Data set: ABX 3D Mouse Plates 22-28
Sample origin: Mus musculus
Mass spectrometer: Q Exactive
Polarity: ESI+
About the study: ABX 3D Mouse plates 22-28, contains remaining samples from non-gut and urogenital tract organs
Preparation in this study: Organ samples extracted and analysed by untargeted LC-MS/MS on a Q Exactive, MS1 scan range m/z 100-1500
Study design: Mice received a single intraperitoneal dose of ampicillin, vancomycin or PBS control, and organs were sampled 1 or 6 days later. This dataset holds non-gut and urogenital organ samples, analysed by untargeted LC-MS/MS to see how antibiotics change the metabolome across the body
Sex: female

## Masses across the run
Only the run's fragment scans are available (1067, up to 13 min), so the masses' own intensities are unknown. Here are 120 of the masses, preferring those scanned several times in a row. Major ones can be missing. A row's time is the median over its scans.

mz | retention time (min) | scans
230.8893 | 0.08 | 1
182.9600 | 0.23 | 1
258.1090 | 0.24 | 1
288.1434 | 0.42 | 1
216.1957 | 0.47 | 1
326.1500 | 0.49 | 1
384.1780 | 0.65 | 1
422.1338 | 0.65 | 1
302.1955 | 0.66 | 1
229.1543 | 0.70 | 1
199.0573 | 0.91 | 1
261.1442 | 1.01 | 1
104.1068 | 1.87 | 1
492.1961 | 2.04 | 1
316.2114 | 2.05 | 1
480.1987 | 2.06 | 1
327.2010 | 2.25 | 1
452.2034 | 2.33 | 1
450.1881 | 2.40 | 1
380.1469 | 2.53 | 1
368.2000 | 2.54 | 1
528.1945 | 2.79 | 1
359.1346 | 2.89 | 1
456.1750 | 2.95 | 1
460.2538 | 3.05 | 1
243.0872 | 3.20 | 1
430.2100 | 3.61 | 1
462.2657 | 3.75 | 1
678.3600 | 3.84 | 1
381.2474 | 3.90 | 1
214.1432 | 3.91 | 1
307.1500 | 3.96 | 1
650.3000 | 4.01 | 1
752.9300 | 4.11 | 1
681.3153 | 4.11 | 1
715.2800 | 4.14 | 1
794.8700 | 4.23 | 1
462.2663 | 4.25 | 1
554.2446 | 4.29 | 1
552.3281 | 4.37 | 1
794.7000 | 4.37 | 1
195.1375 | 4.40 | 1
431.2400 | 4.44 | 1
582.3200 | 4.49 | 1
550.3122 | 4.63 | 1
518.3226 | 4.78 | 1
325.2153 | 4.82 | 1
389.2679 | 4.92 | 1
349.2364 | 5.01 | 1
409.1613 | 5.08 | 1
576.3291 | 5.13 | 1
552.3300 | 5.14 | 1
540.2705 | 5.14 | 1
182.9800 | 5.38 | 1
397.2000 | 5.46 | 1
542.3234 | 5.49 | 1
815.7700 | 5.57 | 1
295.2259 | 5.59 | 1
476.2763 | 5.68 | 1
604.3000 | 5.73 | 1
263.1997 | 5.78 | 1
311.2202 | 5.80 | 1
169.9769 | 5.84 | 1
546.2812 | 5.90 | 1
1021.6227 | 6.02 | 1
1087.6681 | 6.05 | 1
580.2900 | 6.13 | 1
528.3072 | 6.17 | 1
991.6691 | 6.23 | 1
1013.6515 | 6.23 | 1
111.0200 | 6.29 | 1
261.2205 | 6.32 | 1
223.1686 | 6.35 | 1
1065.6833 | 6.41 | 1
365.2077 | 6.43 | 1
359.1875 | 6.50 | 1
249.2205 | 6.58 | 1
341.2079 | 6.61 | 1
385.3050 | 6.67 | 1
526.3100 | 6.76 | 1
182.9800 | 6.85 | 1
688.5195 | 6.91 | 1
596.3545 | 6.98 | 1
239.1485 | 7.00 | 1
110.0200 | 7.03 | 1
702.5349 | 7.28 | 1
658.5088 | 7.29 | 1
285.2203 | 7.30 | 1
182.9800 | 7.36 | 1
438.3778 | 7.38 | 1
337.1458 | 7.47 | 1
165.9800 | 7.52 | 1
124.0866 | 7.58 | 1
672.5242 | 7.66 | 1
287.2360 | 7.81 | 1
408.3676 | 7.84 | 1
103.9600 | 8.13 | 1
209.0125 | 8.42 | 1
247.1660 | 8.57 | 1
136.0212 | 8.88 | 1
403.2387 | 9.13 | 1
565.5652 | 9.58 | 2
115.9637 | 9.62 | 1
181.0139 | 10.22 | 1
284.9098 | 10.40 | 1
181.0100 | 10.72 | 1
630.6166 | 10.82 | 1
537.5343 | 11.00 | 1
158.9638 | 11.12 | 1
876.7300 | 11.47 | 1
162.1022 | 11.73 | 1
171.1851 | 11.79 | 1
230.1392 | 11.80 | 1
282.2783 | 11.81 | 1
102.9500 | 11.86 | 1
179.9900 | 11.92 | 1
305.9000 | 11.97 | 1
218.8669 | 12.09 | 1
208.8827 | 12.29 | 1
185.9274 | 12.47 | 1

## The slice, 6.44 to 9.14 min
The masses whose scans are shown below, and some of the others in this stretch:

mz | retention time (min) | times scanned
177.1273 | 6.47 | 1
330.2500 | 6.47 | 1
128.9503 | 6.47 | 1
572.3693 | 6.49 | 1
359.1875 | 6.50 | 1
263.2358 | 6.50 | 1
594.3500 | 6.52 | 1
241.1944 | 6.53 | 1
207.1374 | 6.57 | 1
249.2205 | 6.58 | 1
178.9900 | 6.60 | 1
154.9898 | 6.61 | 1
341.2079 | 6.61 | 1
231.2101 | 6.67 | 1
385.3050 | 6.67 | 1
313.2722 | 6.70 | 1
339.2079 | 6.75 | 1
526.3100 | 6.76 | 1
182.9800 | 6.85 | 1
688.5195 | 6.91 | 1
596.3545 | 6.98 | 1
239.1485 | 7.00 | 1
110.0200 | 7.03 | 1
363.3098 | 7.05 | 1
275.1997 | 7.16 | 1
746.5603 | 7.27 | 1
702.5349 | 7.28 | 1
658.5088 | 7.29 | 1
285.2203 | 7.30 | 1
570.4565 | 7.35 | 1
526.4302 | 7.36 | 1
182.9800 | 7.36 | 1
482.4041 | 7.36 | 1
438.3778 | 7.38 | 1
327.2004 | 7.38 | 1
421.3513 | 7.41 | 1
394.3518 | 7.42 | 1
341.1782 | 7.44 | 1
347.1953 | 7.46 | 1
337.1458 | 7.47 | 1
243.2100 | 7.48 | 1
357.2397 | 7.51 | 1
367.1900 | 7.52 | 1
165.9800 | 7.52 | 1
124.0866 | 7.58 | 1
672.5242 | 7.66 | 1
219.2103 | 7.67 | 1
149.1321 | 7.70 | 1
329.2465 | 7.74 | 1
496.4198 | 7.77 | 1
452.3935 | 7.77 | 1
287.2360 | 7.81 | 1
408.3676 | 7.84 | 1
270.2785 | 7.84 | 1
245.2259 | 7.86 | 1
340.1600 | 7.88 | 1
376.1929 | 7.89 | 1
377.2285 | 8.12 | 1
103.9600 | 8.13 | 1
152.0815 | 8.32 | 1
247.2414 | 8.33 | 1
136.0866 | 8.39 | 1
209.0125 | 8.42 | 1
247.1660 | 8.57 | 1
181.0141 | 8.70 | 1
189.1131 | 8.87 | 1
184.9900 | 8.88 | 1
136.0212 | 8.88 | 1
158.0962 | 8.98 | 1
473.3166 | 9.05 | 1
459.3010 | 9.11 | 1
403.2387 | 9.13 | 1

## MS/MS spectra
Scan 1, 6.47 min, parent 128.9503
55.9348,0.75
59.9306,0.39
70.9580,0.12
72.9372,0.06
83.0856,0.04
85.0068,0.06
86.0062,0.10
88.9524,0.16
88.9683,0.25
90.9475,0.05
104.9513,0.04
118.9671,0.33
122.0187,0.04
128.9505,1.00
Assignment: Likely inorganic or metal-containing ion. Estimated probability 0.80.

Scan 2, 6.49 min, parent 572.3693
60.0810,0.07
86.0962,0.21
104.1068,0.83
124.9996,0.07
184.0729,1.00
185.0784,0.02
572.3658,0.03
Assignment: Lipid: LPC 22:4 (C30H54NO7P, [M+H]+).

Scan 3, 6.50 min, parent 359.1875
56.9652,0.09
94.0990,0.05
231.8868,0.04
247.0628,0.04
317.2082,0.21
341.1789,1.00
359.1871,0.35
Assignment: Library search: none. Formula candidates: C18H31O5S+ 0.12.

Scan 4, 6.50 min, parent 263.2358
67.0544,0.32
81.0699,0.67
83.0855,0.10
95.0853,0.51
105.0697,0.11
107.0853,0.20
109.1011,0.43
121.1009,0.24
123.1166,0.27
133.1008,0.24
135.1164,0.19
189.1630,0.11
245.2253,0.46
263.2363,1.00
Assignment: The ion is C18H31O+. Estimated probability 1.00.

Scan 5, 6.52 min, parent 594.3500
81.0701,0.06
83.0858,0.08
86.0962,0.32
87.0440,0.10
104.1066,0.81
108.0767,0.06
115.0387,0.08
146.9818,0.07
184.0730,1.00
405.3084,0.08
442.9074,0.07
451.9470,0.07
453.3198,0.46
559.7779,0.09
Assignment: Elutes with scan 2, and the two masses fit one molecule, C30H54NO7P, as [M+H]+ there and [M+Na]+ here. So this ion is probably C30H54NNaO7P+.

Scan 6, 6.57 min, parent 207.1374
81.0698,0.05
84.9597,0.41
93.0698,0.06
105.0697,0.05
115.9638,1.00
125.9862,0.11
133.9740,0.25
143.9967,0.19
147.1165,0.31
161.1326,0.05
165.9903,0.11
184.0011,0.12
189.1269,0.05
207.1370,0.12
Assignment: Tentative composition C13H19O2+. Much of the strong signal is not assigned to this ion.

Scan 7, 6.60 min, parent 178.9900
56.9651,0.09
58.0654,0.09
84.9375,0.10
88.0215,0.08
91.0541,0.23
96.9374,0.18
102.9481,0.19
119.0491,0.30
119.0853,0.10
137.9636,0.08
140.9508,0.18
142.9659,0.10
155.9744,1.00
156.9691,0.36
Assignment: Likely inorganic or metal-containing ion. Estimated probability 0.80.

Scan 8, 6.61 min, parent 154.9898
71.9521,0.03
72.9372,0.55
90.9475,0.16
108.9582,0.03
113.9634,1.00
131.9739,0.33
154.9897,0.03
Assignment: Likely inorganic or metal-containing ion. Estimated probability 0.80.

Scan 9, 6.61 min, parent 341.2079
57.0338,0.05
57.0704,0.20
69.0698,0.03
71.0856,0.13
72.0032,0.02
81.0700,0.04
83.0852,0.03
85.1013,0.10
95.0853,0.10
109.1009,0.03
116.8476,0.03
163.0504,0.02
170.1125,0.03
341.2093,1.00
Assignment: Tentative composition C20H30NaO3+. This scan alone may not settle the call. Estimated probability 0.73.

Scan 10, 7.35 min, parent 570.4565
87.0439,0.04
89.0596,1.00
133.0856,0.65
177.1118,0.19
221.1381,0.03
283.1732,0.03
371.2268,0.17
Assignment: Likely formula C29H60O9 ([M+NH4]+, ion C29H64NO9+). Estimated probability 0.96.
Structure candidates for C29H60O9 [M+NH4]+, most likely first:
CCCCCCCCCCCC(C)OCCOCCOCCOCCOCCOCCOCCOCCO: 26%
CCCCCCCCCCCCCOCCOCCOCCOCCOCCOCCOCCOCCO: 14%
CCCCCCCCCCC(CC)OCCOCCOCCOCCOCCOCCOCCOCCO (in silico): 4%
CCCCCCC(CCCCCC)OCCOCCOCCOCCOCCOCCOCCOCCO (in silico): 3%
none of these: 53%

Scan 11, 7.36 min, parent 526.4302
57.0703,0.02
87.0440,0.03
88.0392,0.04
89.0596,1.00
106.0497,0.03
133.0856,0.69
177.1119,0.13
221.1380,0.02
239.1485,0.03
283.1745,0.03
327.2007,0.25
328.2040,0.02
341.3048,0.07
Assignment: Likely formula C27H56O8 ([M+NH4]+, ion C27H60NO8+). Estimated probability 0.98.
Structure candidates for C27H56O8 [M+NH4]+, most likely first:
CCCCCCCCCCCCCOCCOCCOCCOCCOCCOCCOCCO: 19%
CCCCCCCCCCCC(C)OCCOCCOCCOCCOCCOCCOCCO (in silico): 10%
none of these: 71%

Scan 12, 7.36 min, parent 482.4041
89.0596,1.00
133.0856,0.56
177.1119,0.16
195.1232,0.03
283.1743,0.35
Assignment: Likely formula C25H52O7 ([M+NH4]+, ion C25H56NO7+). Estimated probability 0.93. Likely class: Organooxygen compounds.
Structure candidates for C25H52O7 [M+NH4]+, most likely first:
CCCCCCCCCCCCCOCCOCCOCCOCCOCCOCCO: 28%
CCCCCCCCCCCC(C)OCCOCCOCCOCCOCCOCCO (in silico): 6%
none of these: 66%

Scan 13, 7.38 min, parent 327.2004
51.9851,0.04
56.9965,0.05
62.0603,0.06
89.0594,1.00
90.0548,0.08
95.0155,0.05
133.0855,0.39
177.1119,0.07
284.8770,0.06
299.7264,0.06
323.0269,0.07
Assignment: [M+H]+ of C14H30O8: heptaethylene glycol, OCCOCCOCCOCCOCCOCCOCCO. Estimated probability 0.94. Likely class: Organooxygen compounds.
Structure candidates for C14H30O8 [M+H]+, most likely first:
heptaethylene glycol, OCCOCCOCCOCCOCCOCCOCCO: 94%
none of these: 6%

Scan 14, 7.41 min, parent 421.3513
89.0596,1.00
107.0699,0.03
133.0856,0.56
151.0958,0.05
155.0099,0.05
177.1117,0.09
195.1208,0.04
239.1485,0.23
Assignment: Peaks explained: 239.1485 C10H23O6+, 151.0958 C6H15O4+. Likely formula C23H48O6 ([M+H]+, ion C23H49O6+). Estimated probability 0.99. Likely class: Organooxygen compounds.
Structure candidates for C23H48O6 [M+H]+, most likely first:
2-[2-[2-[2-(2-tridecoxyethoxy)ethoxy]ethoxy]ethoxy]ethanol, CCCCCCCCCCCCCOCCOCCOCCOCCOCCO: 16%
CCCCCCCCCCCC(C)OCCOCCOCCOCCOCCO (in silico): 8%
none of these: 76%

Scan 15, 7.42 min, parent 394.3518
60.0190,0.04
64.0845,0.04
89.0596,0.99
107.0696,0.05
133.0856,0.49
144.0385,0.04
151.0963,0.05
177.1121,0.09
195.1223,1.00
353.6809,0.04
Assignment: Likely formula C21H44O5 ([M+NH4]+, ion C21H48NO5+). Estimated probability 0.98.
Structure candidates for C21H44O5 [M+NH4]+, most likely first:
2-[2-[2-(2-tridecoxyethoxy)ethoxy]ethoxy]ethanol, CCCCCCCCCCCCCOCCOCCOCCOCCO: 13%
2-[2-[2-(2-tridecan-7-yloxyethoxy)ethoxy]ethoxy]ethanol, CCCCCCC(CCCCCC)OCCOCCOCCOCCO: 6%
CCCCCCCCCCCC(C)OCCOCCOCCOCCO (in silico): 4%
none of these: 77%

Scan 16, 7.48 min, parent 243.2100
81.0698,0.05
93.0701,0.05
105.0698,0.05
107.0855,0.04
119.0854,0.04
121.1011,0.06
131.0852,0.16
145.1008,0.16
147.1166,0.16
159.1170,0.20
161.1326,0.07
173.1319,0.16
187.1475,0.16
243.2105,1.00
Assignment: Assigned ions: 187.1475 C14H19+, 173.1319 C13H17+, 159.1170 C12H15+, 147.1166 C11H15+, 145.1008 C11H13+, 131.0852 C10H11+. The ion is C18H27+. Estimated probability 1.00.
Structure candidates for C18H28O [M+H-H2O]+, most likely first:
CCC=CCC=CCC=CC=CC(O)CC=CCC (in silico): 4%
CCC=CCC=CC=CC(O)CC=CCC=CCC (in silico): 3%
CCC=CCC=CCC=CCC=CC=CC(O)CC (in silico): 3%
none of these: 90%

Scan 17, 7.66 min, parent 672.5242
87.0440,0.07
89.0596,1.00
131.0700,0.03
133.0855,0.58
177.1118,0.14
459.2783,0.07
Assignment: Likely formula C34H70O11 ([M+NH4]+, ion C34H74NO11+). Estimated probability 0.92.
Structure candidates for C34H70O11 [M+NH4]+, most likely first:
CCCCCCCCCCCCCCOCCOCCOCCOCCOCCOCCOCCOCCOCCOCCO: 28%
CCCCCCCCCCCCC(C)OCCOCCOCCOCCOCCOCCOCCOCCOCCOCCO (in silico): 5%
none of these: 67%

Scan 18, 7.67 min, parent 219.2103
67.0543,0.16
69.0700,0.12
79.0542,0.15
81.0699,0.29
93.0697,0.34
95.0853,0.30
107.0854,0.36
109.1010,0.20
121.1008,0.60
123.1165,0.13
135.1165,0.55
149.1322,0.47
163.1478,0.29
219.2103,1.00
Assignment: Peaks explained: 149.1322 C11H17+, 135.1165 C10H15+, 121.1008 C9H13+, 107.0854 C8H11+, 95.0853 C7H11+, 93.0697 C7H9+. The ion is C16H27+. Estimated probability 1.00.

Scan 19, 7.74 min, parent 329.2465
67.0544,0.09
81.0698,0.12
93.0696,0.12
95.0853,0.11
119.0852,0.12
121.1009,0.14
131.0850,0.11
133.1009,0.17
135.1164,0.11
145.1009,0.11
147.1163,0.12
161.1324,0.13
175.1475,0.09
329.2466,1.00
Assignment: The ion is C22H33O2+. Estimated probability 1.00.

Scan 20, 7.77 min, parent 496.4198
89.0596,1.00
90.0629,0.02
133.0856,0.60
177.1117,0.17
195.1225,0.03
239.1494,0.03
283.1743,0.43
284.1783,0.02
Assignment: Likely formula C26H54O7 ([M+NH4]+, ion C26H58NO7+). Estimated probability 0.92.

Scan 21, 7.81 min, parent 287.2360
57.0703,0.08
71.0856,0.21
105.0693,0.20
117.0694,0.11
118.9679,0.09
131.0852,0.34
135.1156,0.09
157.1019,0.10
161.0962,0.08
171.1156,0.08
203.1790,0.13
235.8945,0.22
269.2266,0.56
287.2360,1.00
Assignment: The ion is C20H31O+. Estimated probability 1.00.

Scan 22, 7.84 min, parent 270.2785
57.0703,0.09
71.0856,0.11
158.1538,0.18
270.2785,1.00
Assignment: Fragment formulas: 158.1538 C9H20NO+, 71.0856 C5H11+, 57.0703 C4H9+. Likely formula C17H35NO ([M+H]+, ion C17H36NO+). Estimated probability 0.97.
Structure candidates for C17H35NO [M+H]+, most likely first:
N,N-bis(2-ethylhexyl)formamide, CCCCC(CC)CN(C=O)CC(CC)CCCC: 28%
N,N-dioctylformamide, CCCCCCCCN(C=O)CCCCCCCC: 6%
N-octylnonanamide, CCCCCCCCNC(=O)CCCCCCCC: 4%
none of these: 62%

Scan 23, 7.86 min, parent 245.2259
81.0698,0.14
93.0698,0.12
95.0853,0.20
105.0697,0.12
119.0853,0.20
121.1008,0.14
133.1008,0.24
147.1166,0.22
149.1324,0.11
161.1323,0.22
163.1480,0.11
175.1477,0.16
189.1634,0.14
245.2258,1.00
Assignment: Fragments: 175.1477 C13H19+, 161.1323 C12H17+, 147.1166 C11H15+, 133.1008 C10H13+, 119.0853 C9H11+, 95.0853 C7H11+. The ion is C18H29+. Estimated probability 1.00.

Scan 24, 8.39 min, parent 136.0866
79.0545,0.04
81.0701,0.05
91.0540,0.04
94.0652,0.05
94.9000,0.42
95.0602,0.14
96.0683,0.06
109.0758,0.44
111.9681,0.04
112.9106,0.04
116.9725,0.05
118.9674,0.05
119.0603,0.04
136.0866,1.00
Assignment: The ion is C7H10N3+. Estimated probability 1.00.

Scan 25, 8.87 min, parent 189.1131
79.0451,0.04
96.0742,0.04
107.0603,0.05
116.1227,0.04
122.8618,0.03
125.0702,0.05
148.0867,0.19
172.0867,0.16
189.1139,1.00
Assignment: The ion is C10H13N4+. Estimated probability 1.00.

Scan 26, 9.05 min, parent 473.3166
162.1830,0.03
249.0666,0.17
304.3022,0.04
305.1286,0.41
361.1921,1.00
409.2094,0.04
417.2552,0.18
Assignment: Likely formula C29H45O3P ([M+H]+, ion C29H46O3P+). Estimated probability 0.92.
Structure candidates for C29H45O3P [M+H]+, most likely first:
CC(C)(C)c1ccc(OP(C)(=O)Oc2ccc(C(C)(C)C)cc2C(C)(C)C)c(C(C)(C)C)c1: 25%
bis(2,4-ditert-butylphenyl) methyl phosphite, COP(Oc1ccc(C(C)(C)C)cc1C(C)(C)C)Oc1ccc(C(C)(C)C)cc1C(C)(C)C: 14%
Cc1cc(C(C)(C)C)c(OP(O)Oc2ccc(C(C)(C)C)cc2C(C)(C)C)c(C(C)(C)C)c1: 11%
none of these: 50%

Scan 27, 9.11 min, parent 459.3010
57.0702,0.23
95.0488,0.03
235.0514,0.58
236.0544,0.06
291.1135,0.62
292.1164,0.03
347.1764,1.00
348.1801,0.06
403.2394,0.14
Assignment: Likely formula C28H43O3P ([M+H]+, ion C28H44O3P+). Estimated probability 0.91.
Structure candidates for C28H43O3P [M+H]+, most likely first:
bis(2,4-ditert-butylphenyl) hydrogen phosphite, CC(C)(C)c1ccc(OP(O)Oc2ccc(C(C)(C)C)cc2C(C)(C)C)c(C(C)(C)C)c1: 49%
bis(3,5-ditert-butylphenyl) hydrogen phosphite, CC(C)(C)c1cc(OP(O)Oc2cc(C(C)(C)C)cc(C(C)(C)C)c2)cc(C(C)(C)C)c1: 3%
bis(3,4-ditert-butylphenyl) hydrogen phosphite, CC(C)(C)c1ccc(OP(O)Oc2ccc(C(C)(C)C)c(C(C)(C)C)c2)cc1C(C)(C)C: 3%
none of these: 45%

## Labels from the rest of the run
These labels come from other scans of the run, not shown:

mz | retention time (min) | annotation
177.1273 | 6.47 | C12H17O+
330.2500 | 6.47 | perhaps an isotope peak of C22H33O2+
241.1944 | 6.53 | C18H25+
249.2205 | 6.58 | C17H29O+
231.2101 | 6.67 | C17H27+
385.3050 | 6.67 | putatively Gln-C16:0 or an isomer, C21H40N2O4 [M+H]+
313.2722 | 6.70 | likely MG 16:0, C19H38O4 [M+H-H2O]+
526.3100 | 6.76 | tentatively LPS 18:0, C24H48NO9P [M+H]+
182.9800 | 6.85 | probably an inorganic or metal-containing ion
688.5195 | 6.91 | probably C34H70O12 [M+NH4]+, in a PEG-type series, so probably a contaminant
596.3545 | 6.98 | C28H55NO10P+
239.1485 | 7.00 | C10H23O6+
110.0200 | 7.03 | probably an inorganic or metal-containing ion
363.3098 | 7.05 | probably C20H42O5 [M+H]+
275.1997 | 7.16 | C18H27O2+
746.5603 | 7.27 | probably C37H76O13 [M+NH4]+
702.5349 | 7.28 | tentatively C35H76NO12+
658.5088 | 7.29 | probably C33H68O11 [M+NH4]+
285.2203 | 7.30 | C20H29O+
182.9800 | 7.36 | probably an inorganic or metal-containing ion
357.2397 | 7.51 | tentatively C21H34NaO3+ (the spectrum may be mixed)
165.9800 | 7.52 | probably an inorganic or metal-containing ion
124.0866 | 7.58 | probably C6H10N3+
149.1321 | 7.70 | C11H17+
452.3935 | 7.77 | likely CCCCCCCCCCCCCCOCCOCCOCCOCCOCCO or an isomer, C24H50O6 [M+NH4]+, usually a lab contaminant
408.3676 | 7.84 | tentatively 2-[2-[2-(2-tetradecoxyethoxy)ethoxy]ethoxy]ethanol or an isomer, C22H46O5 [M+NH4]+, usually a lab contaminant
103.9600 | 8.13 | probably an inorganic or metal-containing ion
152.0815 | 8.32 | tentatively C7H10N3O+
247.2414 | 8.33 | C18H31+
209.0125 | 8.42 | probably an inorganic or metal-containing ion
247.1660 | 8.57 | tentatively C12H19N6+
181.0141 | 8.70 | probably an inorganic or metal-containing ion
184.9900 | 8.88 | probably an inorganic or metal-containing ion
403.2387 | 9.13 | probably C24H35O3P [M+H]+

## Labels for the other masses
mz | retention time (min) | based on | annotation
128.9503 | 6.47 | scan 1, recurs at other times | probably an inorganic or metal-containing ion (perhaps background, or a peak's tail)
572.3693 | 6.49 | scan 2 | LPC 22:4, C30H54NO7P [M+H]+
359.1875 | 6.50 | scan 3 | no label
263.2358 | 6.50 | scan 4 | C18H31O+
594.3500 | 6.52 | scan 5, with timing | probably [M+Na]+ of the molecule that gives 572.3693 (LPC 22:4)
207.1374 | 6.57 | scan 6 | tentatively C13H19O2+ (the spectrum may be mixed)
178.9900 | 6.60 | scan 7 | probably an inorganic or metal-containing ion
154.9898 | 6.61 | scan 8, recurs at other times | probably an inorganic or metal-containing ion (perhaps background, or a peak's tail)
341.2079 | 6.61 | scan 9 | tentatively C20H30NaO3+
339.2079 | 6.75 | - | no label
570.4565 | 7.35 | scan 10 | probably C29H60O9 [M+NH4]+, in a PEG-type series, so probably a contaminant
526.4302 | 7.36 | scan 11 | probably C27H56O8 [M+NH4]+, in a PEG-type series, so probably a contaminant
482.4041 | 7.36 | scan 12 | probably C25H52O7 [M+NH4]+, in a PEG-type series, so probably a contaminant
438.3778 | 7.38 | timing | probably [M+NH4]+ of the molecule that gives 421.3513 (C23H48O6)
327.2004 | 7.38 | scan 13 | heptaethylene glycol, C14H30O8 [M+H]+, usually a lab contaminant
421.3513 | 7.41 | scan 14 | probably C23H48O6 [M+H]+
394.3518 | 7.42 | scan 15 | probably C21H44O5 [M+NH4]+, in a PEG-type series, so probably a contaminant
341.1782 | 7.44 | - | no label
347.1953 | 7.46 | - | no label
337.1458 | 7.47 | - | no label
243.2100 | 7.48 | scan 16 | C18H27+
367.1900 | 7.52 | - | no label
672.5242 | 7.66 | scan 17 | probably C34H70O11 [M+NH4]+, in a PEG-type series, so probably a contaminant
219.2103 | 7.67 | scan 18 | C16H27+
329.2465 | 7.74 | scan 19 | C22H33O2+
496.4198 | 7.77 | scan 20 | probably C26H54O7 [M+NH4]+, in a PEG-type series, so probably a contaminant
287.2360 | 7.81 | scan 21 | C20H31O+
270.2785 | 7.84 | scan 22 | probably C17H35NO [M+H]+
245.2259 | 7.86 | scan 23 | C18H29+
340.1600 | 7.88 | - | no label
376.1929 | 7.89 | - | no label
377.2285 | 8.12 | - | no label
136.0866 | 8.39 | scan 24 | C7H10N3+
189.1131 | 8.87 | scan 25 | C10H13N4+
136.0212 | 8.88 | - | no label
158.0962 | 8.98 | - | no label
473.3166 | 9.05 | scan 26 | probably C29H45O3P [M+H]+
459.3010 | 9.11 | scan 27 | probably C28H43O3P [M+H]+

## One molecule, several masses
- At 6.49 min, 2 masses probably come from one molecule, LPC 22:4 (C30H54NO7P): 572.3693 [M+H]+ and 594.3500 [M+Na]+.
- At 7.41 min, 2 masses probably come from one molecule, C23H48O6: 421.3513 [M+H]+ and 438.3778 [M+NH4]+.